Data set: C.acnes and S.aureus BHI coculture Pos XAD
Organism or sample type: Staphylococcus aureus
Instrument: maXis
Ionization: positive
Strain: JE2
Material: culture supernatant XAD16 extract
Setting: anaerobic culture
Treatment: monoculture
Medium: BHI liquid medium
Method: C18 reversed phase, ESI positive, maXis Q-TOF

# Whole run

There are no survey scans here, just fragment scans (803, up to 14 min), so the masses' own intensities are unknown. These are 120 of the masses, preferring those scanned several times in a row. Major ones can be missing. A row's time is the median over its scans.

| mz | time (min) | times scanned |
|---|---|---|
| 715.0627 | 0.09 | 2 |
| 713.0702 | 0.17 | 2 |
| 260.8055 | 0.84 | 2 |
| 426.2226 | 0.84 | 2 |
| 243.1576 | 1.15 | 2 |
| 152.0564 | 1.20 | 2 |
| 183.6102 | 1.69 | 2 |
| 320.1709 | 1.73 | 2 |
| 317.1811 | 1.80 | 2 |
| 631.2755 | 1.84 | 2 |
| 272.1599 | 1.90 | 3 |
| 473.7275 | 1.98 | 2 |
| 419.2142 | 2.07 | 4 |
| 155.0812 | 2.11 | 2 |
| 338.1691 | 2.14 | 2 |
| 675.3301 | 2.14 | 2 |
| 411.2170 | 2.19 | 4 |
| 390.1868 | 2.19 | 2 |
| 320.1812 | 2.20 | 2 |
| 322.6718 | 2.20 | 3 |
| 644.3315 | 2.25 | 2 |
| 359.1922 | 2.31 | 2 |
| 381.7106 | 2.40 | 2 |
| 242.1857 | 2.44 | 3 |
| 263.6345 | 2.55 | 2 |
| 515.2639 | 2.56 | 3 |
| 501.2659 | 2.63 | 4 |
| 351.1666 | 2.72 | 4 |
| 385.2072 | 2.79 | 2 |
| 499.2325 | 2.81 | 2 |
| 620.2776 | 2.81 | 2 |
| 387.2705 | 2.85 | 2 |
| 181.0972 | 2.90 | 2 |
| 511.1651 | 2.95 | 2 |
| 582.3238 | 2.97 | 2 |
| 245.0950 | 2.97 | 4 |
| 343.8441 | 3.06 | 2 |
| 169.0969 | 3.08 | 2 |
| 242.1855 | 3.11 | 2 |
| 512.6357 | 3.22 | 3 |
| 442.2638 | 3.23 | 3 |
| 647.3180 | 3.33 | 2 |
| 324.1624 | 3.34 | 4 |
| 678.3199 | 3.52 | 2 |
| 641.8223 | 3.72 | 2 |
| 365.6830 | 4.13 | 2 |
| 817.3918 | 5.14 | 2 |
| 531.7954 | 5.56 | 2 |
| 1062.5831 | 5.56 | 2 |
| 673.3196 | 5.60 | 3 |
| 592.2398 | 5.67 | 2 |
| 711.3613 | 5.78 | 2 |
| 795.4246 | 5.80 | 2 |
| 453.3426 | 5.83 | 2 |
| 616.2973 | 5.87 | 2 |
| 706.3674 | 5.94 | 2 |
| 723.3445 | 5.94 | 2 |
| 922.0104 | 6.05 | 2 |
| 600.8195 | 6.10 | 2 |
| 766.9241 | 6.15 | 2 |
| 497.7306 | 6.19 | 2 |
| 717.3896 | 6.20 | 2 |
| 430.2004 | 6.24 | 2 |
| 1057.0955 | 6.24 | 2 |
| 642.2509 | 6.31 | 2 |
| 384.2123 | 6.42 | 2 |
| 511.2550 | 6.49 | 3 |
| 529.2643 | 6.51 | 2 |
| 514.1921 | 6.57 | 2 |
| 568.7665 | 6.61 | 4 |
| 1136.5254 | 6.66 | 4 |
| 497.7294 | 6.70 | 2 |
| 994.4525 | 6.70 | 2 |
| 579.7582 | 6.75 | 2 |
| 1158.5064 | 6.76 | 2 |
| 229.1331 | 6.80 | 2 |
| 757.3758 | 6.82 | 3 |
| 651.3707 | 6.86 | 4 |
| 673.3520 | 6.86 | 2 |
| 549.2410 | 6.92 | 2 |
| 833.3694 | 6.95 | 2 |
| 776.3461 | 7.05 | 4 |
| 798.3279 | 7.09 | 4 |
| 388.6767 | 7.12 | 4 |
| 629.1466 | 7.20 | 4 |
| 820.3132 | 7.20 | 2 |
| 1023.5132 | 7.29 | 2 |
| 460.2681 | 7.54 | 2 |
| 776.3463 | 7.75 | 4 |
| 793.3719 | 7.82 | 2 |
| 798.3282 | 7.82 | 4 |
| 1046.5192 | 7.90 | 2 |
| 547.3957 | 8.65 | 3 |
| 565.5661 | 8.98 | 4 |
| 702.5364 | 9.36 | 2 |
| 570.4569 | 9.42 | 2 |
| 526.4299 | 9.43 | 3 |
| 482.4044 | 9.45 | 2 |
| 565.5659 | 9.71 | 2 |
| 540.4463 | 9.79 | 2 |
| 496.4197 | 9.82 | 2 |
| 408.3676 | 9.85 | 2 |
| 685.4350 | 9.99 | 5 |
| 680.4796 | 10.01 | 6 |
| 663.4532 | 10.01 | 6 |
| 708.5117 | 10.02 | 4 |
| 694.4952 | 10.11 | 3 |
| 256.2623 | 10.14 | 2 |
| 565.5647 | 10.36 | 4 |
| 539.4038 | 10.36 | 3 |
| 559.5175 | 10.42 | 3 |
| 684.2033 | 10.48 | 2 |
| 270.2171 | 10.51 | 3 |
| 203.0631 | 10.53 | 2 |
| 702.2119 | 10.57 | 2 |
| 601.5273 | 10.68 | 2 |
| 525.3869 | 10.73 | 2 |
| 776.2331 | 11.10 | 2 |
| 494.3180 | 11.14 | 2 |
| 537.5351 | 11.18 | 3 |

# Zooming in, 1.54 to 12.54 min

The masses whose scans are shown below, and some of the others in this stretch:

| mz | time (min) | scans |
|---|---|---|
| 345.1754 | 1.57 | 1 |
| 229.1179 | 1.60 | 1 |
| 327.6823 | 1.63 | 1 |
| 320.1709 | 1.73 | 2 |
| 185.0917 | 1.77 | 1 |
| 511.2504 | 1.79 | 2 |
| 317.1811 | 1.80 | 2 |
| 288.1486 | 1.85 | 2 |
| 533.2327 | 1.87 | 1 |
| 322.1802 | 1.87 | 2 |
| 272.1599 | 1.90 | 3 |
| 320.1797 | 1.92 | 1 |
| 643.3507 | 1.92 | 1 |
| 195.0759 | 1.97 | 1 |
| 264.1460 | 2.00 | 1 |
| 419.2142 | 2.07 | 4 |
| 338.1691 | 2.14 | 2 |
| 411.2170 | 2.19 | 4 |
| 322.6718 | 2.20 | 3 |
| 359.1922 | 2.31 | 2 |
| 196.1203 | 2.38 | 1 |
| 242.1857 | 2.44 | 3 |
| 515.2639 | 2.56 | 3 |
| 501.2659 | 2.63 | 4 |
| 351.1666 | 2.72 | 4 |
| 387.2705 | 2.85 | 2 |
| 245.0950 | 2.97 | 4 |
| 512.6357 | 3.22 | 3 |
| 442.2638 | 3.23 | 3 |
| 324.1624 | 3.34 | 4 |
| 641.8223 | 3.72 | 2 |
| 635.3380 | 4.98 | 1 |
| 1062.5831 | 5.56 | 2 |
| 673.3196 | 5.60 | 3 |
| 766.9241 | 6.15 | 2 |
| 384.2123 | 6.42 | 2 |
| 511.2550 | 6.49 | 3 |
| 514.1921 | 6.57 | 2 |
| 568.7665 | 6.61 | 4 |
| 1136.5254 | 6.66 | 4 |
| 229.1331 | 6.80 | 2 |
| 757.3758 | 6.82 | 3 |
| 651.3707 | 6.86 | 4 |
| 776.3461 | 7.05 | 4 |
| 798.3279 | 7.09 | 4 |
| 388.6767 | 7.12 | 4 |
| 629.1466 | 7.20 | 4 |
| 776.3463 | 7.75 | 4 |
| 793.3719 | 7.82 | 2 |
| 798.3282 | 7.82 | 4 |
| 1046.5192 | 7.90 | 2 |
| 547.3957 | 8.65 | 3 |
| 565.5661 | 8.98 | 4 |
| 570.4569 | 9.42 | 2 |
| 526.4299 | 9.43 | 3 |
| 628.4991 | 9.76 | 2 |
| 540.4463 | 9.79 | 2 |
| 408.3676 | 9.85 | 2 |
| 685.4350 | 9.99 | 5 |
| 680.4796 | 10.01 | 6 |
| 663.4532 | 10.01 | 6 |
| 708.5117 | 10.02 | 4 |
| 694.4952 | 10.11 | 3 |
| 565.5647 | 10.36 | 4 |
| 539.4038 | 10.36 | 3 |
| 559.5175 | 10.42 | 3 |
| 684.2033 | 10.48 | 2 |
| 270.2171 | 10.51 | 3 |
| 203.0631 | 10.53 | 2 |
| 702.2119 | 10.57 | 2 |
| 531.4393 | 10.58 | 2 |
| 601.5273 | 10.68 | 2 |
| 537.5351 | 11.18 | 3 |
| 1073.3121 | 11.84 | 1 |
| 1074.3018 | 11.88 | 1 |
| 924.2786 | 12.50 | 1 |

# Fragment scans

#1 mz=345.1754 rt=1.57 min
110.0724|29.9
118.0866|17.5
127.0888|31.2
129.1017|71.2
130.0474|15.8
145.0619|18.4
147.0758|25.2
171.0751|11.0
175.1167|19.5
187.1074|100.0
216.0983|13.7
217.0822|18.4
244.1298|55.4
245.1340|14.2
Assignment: Likely formula C14H24N4O6 ([M+H]+, ion C14H25N4O6+). A better scan would help confirm this. Confidence 0.74.
Peak assignments:
  244.1298: C10H18N3O4+
  217.0822: C8H13N2O5+
  216.0983: C8H14N3O4+
  187.1074: C8H15N2O3+
  171.0751: C7H11N2O3+
  147.0758: C5H11N2O3+
  129.1017: C6H13N2O+
  118.0866: C5H12NO2+

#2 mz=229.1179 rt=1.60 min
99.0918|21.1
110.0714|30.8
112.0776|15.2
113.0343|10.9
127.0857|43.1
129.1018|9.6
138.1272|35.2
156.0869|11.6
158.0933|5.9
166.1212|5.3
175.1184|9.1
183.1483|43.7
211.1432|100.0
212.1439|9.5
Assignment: The ion is C10H17N2O4+. Another ion of the same compound would help confirm this. Some main peaks are unassigned, so the spectrum may be mixed.

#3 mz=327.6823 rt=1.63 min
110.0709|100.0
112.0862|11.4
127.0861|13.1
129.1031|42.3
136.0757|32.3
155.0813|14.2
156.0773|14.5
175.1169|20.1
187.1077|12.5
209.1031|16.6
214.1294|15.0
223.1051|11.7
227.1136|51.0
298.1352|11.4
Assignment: Small ions: 112.0862 C5H10N3+, 110.0709 C5H8N3+. Often a marker: 110.0709 (histidine immonium); isomers are possible.

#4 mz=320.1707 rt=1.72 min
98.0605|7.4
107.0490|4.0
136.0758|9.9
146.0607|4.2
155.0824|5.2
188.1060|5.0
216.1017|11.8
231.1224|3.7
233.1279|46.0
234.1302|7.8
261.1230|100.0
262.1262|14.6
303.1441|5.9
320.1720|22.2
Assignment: [M+H]+ of C15H21N5O3; a weak lead is N=C(N)NCCCC1NC(=O)C(Cc2ccc(O)cc2)NC1=O or something close to it. Confidence 0.67.
Peak assignments:
  320.1720: C15H22N5O3+ precursor
  303.1441: C15H19N4O3+ loss of NH3
  261.1230: C14H17N2O3+ loss of CH5N3
  233.1279: C13H17N2O2+ loss of C2H5N3O
  216.1017: C13H14NO2+
  188.1060: C12H14NO+
  146.0607: C9H8NO+
  136.0758: C8H10NO+
  98.0605: C5H8NO+

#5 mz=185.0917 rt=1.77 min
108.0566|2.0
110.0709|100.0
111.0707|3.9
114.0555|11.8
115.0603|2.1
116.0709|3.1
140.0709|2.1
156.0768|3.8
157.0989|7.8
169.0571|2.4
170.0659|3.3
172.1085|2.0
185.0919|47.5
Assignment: The ion is C8H13N2O3+. A better scan would help confirm this. Some main peaks are unassigned, so the spectrum may be mixed.

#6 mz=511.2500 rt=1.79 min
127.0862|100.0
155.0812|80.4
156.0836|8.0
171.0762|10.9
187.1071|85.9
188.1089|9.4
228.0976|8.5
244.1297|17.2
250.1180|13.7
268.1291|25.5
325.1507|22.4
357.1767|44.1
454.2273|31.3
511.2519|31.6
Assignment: [M+H]+ of C22H34N6O8; a weak lead is CC(NC(=O)C1CCCN1C(=O)CNC(=O)C1CC(O)CN1C(=O)C1CCCN1C(=O)CN)C(=O)O or something close to it. Confidence 0.57. Class: Polypeptides.
Peak assignments:
  511.2519: C22H35N6O8+ precursor
  454.2273: C20H32N5O7+ loss of C2H3NO
  357.1767: C15H25N4O6+
  325.1507: C14H21N4O5+
  268.1291: C12H18N3O4+
  250.1180: C12H16N3O3+
  244.1297: C10H18N3O4+
  228.0976: C9H14N3O4+
  187.1071: C8H15N2O3+
  171.0762: C7H11N2O3+
  155.0812: C7H11N2O2+
  127.0862: C6H11N2O+

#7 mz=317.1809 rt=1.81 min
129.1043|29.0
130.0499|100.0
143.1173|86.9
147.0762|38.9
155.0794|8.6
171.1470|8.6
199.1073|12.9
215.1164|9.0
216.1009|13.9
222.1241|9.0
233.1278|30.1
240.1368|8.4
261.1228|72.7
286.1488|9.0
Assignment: Likely formula C13H24N4O5 ([M+H]+, ion C13H25N4O5+). Confidence 0.75.
Peak assignments:
  222.1241: C11H16N3O2+
  216.1009: C11H12N4O+•
  199.1073: C9H15N2O3+
  147.0762: C5H11N2O3+
  143.1173: C7H15N2O+
  130.0499: C5H8NO3+

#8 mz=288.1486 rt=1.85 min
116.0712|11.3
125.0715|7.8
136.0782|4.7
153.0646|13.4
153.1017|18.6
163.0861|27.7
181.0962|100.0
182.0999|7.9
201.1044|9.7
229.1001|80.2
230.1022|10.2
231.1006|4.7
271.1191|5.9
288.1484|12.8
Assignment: Likely formula C11H21N5O2S ([M+H]+, ion C11H22N5O2S+). Confidence 0.90.
Structure candidates for C11H21N5O2S [M+H]+, most likely first:
  CSCCC1NC(=O)C(CCCNC(=N)N)NC1=O (in silico), p=0.20
  none of these, p=0.80
Peak assignments:
  288.1484: C11H22N5O2S+ precursor
  229.1001: C10H17N2O2S+ loss of CH5N3
  201.1044: C9H17N2OS+ loss of C2H5N3O
  181.0962: C9H13N2O2+
  163.0861: C9H11N2O+
  153.1017: C8H13N2O+
  136.0782: C5H14NOS+
  125.0715: C6H9N2O+
  116.0712: C5H10NO2+

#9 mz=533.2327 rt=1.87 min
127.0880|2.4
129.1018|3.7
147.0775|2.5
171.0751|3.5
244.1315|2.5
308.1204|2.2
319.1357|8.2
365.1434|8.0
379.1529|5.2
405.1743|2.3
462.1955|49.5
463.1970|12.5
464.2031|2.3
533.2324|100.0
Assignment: Appears at about the same time as scan 6, and the two masses fit one molecule, C22H34N6O8, as [M+H]+ there and [M+Na]+ here. [M+Na]+ of C22H34N6O8; a weak lead is CC(NC(=O)C1CCCN1C(=O)CNC(=O)C1CC(O)CN1C(=O)C1CCCN1C(=O)CN)C(=O)O or something close to it. A better scan would help confirm this. Confidence 0.69.
Peak assignments:
  533.2324: C22H34N6NaO8+ precursor
  147.0775: C8H12NaO+
  129.1018: C6H13N2O+

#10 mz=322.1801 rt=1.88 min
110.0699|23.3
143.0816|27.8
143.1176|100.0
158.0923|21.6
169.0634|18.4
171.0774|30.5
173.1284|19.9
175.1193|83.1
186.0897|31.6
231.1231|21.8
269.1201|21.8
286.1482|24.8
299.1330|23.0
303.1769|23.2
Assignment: Not annotated.

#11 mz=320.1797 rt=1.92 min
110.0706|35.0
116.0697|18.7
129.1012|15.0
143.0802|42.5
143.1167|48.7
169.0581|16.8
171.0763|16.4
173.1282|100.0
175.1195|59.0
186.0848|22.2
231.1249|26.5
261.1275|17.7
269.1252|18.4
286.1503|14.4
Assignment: Best ion formula, uncertain: C13H26N3O6+. The call may need more than this one scan. Confidence 0.50.
Peak assignments:
  286.1503: C13H22N2O5+•
  269.1252: C13H19NO5+•
  173.1282: C8H17N2O2+
  171.0763: C7H11N2O3+
  143.1167: C7H15N2O+
  129.1012: C6H13N2O+
  116.0697: C5H10NO2+
  110.0706: C5H8N3+

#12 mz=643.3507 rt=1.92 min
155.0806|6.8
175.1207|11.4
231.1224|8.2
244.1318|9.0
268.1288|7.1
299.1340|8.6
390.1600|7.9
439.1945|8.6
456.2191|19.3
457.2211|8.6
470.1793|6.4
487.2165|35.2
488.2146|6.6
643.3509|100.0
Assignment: Best ion formula, uncertain: C26H47N10O9+. Confidence 0.77.
Peak assignments:
  643.3509: C26H47N10O9+ precursor
  488.2146: C23H30N5O7+
  456.2191: C18H30N7O7+
  155.0806: C7H11N2O2+

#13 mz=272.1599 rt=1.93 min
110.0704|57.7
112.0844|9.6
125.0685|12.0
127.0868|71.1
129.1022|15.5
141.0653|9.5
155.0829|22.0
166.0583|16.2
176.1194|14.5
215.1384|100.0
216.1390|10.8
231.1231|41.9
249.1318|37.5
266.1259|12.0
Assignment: Likely formula C12H21N3O4 ([M+H]+, ion C12H22N3O4+). Confidence 0.85.
Structure candidates for C12H21N3O4 [M+H]+, most likely first:
  Gly-Pro-Val, CC(C)C(NC(=O)C1CCCN1C(=O)CN)C(=O)O, p=0.29
  none of these, p=0.71
Peak assignments:
  215.1384: C10H19N2O3+ loss of C2H3NO
  141.0653: C6H9N2O2+
  129.1022: C6H13N2O+
  127.0868: C6H11N2O+
  110.0704: C5H8N3+

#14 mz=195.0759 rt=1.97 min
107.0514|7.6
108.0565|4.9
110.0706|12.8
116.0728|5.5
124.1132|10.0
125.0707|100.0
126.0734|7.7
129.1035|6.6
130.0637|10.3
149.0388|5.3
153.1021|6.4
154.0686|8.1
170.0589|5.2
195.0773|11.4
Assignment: Likely formula C9H10N2O3 ([M+H]+, ion C9H11N2O3+). A better scan would help confirm this. Confidence 0.78.
Peak assignments:
  195.0773: C9H11N2O3+ precursor
  125.0707: C6H9N2O+ loss of C3H2O2

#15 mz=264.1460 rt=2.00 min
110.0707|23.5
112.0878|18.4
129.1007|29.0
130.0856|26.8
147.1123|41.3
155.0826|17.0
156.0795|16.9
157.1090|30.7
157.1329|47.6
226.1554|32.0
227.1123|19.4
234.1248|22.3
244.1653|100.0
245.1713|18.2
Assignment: Small ions: 147.1123 C6H15N2O2+, 110.0707 C5H8N3+. Often a marker: 110.0707 (histidine immonium); isomers are possible.

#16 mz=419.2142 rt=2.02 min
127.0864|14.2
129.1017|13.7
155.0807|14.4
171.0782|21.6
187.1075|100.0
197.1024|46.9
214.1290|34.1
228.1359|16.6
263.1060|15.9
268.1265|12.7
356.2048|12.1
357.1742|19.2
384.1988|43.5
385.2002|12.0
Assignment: No confident match or formula.

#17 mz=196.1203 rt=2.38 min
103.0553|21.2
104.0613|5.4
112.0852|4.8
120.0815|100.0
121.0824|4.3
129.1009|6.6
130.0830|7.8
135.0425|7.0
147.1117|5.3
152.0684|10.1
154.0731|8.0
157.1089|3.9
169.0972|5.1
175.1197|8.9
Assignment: Small ions: 120.0815 C8H10N+. Often a marker: 120.0815 (phenylalanine immonium); isomers are possible.

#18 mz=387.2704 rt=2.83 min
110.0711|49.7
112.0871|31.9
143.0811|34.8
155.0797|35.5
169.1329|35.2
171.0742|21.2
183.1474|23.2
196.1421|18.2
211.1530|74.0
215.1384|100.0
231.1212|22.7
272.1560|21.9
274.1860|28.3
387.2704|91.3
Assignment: Likely formula C17H34N6O4 ([M+H]+, ion C17H35N6O4+). Confidence 0.85.
Peak assignments:
  387.2704: C17H35N6O4+ precursor
  274.1860: C11H24N5O3+
  215.1384: C10H19N2O3+
  196.1421: C8H16N6+•
  171.0742: C5H9N5O2+•
  169.1329: C9H17N2O+
  155.0797: C5H9N5O+•
  143.0811: C6H11N2O2+
  112.0871: C5H10N3+
  110.0711: C5H8N3+

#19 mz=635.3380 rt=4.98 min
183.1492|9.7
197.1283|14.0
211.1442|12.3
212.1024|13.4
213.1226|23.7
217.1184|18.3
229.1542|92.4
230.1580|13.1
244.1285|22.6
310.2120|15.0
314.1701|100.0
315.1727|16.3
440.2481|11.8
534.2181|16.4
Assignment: Best ion formula, uncertain: C30H47N6O9+. Confidence 0.58.
Peak assignments:
  534.2181: C24H32N5O9+
  440.2481: C20H34N5O6+
  314.1701: C14H24N3O5+
  310.2120: C16H28N3O3+
  244.1285: C10H18N3O4+
  229.1542: C11H21N2O3+
  213.1226: C10H17N2O3+
  212.1024: C9H14N3O3+
  211.1442: C11H19N2O2+
  197.1283: C10H17N2O2+
  183.1492: C10H19N2O+

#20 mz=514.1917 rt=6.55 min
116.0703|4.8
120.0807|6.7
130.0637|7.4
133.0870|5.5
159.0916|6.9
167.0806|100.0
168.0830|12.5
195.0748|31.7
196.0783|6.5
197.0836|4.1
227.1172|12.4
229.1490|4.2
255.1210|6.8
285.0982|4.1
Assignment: Small ions: 159.0916 C10H11N2+, 120.0807 C8H10N+.

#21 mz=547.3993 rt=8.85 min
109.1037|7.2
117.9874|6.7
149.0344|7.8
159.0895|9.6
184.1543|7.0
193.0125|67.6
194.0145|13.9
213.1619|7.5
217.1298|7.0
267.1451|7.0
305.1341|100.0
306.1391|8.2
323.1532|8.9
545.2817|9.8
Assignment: Likely formula C33H54O6 ([M+H]+, ion C33H55O6+). Some main peaks are unassigned, so the spectrum may be mixed.

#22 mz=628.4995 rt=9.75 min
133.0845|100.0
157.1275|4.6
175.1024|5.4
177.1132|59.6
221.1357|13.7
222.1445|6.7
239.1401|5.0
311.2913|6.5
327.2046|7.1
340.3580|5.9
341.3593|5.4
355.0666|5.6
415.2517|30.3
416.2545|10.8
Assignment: Best ion formula, uncertain: C32H70NO10+. A better scan would help confirm this.

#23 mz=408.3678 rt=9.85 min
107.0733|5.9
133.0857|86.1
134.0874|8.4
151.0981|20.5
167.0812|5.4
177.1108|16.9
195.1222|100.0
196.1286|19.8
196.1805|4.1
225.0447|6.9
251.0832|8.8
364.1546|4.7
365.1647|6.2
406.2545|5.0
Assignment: Likely formula C22H46O5 ([M+NH4]+, ion C22H50NO5+). Confidence 0.77. Class: Organooxygen compounds. A better scan would help confirm this.
Structure candidates for C22H46O5 [M+NH4]+, most likely first:
  2-[2-[2-(2-tetradecoxyethoxy)ethoxy]ethoxy]ethanol, CCCCCCCCCCCCCCOCCOCCOCCOCCO, p=0.31
  CCCCCCCCCCCCC(C)OCCOCCOCCOCCO (in silico), p=0.03
  none of these, p=0.66
Peak assignments:
  195.1222: C8H19O5+

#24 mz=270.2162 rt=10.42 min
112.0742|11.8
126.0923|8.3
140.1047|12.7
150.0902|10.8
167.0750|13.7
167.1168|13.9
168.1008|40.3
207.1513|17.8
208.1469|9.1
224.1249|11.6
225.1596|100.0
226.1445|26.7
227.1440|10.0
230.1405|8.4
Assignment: Best ion formula, uncertain: C14H28N3O2+. A better scan would help confirm this. Confidence 0.73.
Peak assignments:
  225.1596: C12H21N2O2+ loss of C2H7N
  168.1008: C9H14NO2+
  167.1168: C9H15N2O+

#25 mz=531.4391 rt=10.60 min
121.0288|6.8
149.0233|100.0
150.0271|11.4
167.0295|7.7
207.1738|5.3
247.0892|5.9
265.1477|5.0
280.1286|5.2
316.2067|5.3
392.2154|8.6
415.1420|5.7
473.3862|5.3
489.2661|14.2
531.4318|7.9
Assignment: Best ion formula, uncertain: C34H59O4+. Confidence 0.87. Class: Benzene and substituted derivatives.
Peak assignments:
  207.1738: C14H23O+
  149.0233: C8H5O3+
  121.0288: C7H5O2+

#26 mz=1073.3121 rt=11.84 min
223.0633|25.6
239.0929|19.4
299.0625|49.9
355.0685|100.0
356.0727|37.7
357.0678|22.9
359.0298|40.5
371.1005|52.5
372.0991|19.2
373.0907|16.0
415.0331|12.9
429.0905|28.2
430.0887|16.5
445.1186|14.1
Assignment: Reads as siloxane background ion. Confidence 0.95.

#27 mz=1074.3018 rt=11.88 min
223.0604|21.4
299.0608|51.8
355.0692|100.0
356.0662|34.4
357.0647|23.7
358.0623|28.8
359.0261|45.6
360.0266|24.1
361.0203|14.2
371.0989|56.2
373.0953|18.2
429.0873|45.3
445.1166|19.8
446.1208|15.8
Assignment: Reads as siloxane background ion. Confidence 0.95.

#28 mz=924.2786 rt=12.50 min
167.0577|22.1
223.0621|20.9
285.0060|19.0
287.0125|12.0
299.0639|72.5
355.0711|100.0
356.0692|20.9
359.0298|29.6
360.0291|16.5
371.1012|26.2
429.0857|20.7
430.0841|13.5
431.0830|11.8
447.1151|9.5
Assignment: Reads as siloxane background ion. Confidence 0.95.

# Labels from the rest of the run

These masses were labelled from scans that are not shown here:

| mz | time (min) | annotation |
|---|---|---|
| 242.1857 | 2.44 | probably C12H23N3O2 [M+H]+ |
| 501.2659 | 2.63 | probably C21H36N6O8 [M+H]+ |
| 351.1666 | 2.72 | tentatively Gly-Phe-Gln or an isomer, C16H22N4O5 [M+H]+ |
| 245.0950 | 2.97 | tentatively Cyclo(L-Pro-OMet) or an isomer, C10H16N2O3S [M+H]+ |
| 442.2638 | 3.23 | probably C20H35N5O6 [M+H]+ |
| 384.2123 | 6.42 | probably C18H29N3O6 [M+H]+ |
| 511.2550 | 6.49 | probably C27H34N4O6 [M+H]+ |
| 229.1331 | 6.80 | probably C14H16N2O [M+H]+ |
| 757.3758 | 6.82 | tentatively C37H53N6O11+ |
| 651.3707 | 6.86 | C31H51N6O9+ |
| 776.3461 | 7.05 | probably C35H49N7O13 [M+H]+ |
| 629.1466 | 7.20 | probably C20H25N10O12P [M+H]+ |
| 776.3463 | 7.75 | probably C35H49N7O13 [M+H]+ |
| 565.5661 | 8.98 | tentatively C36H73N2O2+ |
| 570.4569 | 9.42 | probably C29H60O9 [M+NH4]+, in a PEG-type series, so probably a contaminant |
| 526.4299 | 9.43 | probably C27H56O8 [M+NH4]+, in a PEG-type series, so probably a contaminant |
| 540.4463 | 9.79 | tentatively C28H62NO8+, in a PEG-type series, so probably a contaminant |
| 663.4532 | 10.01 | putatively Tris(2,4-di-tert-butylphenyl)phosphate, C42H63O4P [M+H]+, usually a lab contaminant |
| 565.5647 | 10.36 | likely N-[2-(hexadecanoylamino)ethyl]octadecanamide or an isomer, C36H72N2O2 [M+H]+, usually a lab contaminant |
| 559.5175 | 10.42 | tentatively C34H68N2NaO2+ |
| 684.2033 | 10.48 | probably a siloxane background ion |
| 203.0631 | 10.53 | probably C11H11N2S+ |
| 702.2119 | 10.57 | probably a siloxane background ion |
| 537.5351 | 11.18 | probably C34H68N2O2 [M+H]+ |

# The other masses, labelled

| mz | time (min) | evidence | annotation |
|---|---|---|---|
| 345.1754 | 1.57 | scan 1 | probably C14H24N4O6 [M+H]+ |
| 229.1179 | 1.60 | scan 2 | probably C10H17N2O4+ (the spectrum may be mixed) |
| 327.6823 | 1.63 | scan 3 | unassigned |
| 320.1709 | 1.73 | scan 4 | tentatively N=C(N)NCCCC1NC(=O)C(Cc2ccc(O)cc2)NC1=O or an isomer, C15H21N5O3 [M+H]+ |
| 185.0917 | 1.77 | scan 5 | probably C8H13N2O3+ (the spectrum may be mixed) |
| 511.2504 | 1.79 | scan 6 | tentatively CC(NC(=O)C1CCCN1C(=O)CNC(=O)C1CC(O)CN1C(=O)C1CCCN1C(=O)CN)C(=O)O or an isomer, C22H34N6O8 [M+H]+ |
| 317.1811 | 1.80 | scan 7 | probably C13H24N4O5 [M+H]+ |
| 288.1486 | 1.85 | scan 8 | probably C11H21N5O2S [M+H]+ |
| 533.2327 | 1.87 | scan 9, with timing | probably [M+Na]+ of the molecule that gives 511.2504 (C22H34N6O8) |
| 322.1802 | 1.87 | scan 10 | unassigned |
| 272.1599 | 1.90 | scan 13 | probably C12H21N3O4 [M+H]+ |
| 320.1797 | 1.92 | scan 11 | tentatively C13H26N3O6+ |
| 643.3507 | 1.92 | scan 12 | tentatively C26H47N10O9+ |
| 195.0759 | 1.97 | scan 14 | probably C9H10N2O3 [M+H]+ |
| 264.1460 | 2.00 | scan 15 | unassigned |
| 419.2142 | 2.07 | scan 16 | unassigned |
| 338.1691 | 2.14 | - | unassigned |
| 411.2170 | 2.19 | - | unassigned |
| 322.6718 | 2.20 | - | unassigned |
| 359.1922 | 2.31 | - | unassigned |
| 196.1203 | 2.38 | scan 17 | unassigned |
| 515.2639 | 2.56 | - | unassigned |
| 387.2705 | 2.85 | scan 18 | probably C17H34N6O4 [M+H]+ |
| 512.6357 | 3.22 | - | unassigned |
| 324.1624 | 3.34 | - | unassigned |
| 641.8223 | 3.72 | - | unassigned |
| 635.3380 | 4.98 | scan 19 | tentatively C30H47N6O9+ |
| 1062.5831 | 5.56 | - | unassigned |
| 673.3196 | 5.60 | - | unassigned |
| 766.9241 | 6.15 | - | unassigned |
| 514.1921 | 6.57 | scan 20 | unassigned |
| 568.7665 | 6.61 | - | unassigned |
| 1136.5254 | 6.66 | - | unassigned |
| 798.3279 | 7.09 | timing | probably [M+Na]+ of the molecule that gives 776.3461 (C35H49N7O13) |
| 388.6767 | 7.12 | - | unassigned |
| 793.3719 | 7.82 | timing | probably [M+NH4]+ of the molecule that gives 776.3463 (C35H49N7O13) |
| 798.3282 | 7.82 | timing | probably [M+Na]+ of the molecule that gives 776.3463 (C35H49N7O13) |
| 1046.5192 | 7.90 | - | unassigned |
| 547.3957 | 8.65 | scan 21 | probably C33H54O6 [M+H]+ (the spectrum may be mixed) |
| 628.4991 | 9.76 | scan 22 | tentatively C32H70NO10+, in a PEG-type series, so probably a contaminant |
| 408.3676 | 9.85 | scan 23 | probably C22H46O5 [M+NH4]+, in a PEG-type series, so probably a contaminant |
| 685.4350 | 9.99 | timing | probably [M+Na]+ of the molecule that gives 663.4532 (putatively Tris(2,4-di-tert-butylphenyl)phosphate), usually a lab contaminant |
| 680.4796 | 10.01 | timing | probably [M+NH4]+ of the molecule that gives 663.4532 (putatively Tris(2,4-di-tert-butylphenyl)phosphate), usually a lab contaminant |
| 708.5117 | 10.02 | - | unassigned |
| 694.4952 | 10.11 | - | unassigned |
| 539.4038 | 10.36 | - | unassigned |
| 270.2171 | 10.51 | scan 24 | tentatively C14H28N3O2+ |
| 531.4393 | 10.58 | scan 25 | tentatively C34H59O4+ |
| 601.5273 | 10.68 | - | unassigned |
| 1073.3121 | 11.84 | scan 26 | probably a siloxane background ion |
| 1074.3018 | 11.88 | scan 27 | probably a siloxane background ion |
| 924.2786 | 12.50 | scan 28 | probably a siloxane background ion |

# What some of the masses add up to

- At 1.79 min, 2 masses probably come from one molecule, tentatively CC(NC(=O)C1CCCN1C(=O)CNC(=O)C1CC(O)CN1C(=O)C1CCCN1C(=O)CN)C(=O)O or an isomer (C22H34N6O8): 511.2504 [M+H]+ and 533.2327 [M+Na]+.
- At 7.05 min, 2 masses probably come from one molecule, C35H49N7O13: 776.3461 [M+H]+ and 798.3279 [M+Na]+.
- At 7.75 min, 3 masses probably come from one molecule, C35H49N7O13: 776.3463 [M+H]+, 798.3282 [M+Na]+ and 793.3719 [M+NH4]+.
- At 10.01 min, 3 masses probably come from one molecule, putatively Tris(2,4-di-tert-butylphenyl)phosphate (C42H63O4P), usually a lab contaminant: 663.4532 [M+H]+, 685.4350 [M+Na]+ and 680.4796 [M+NH4]+.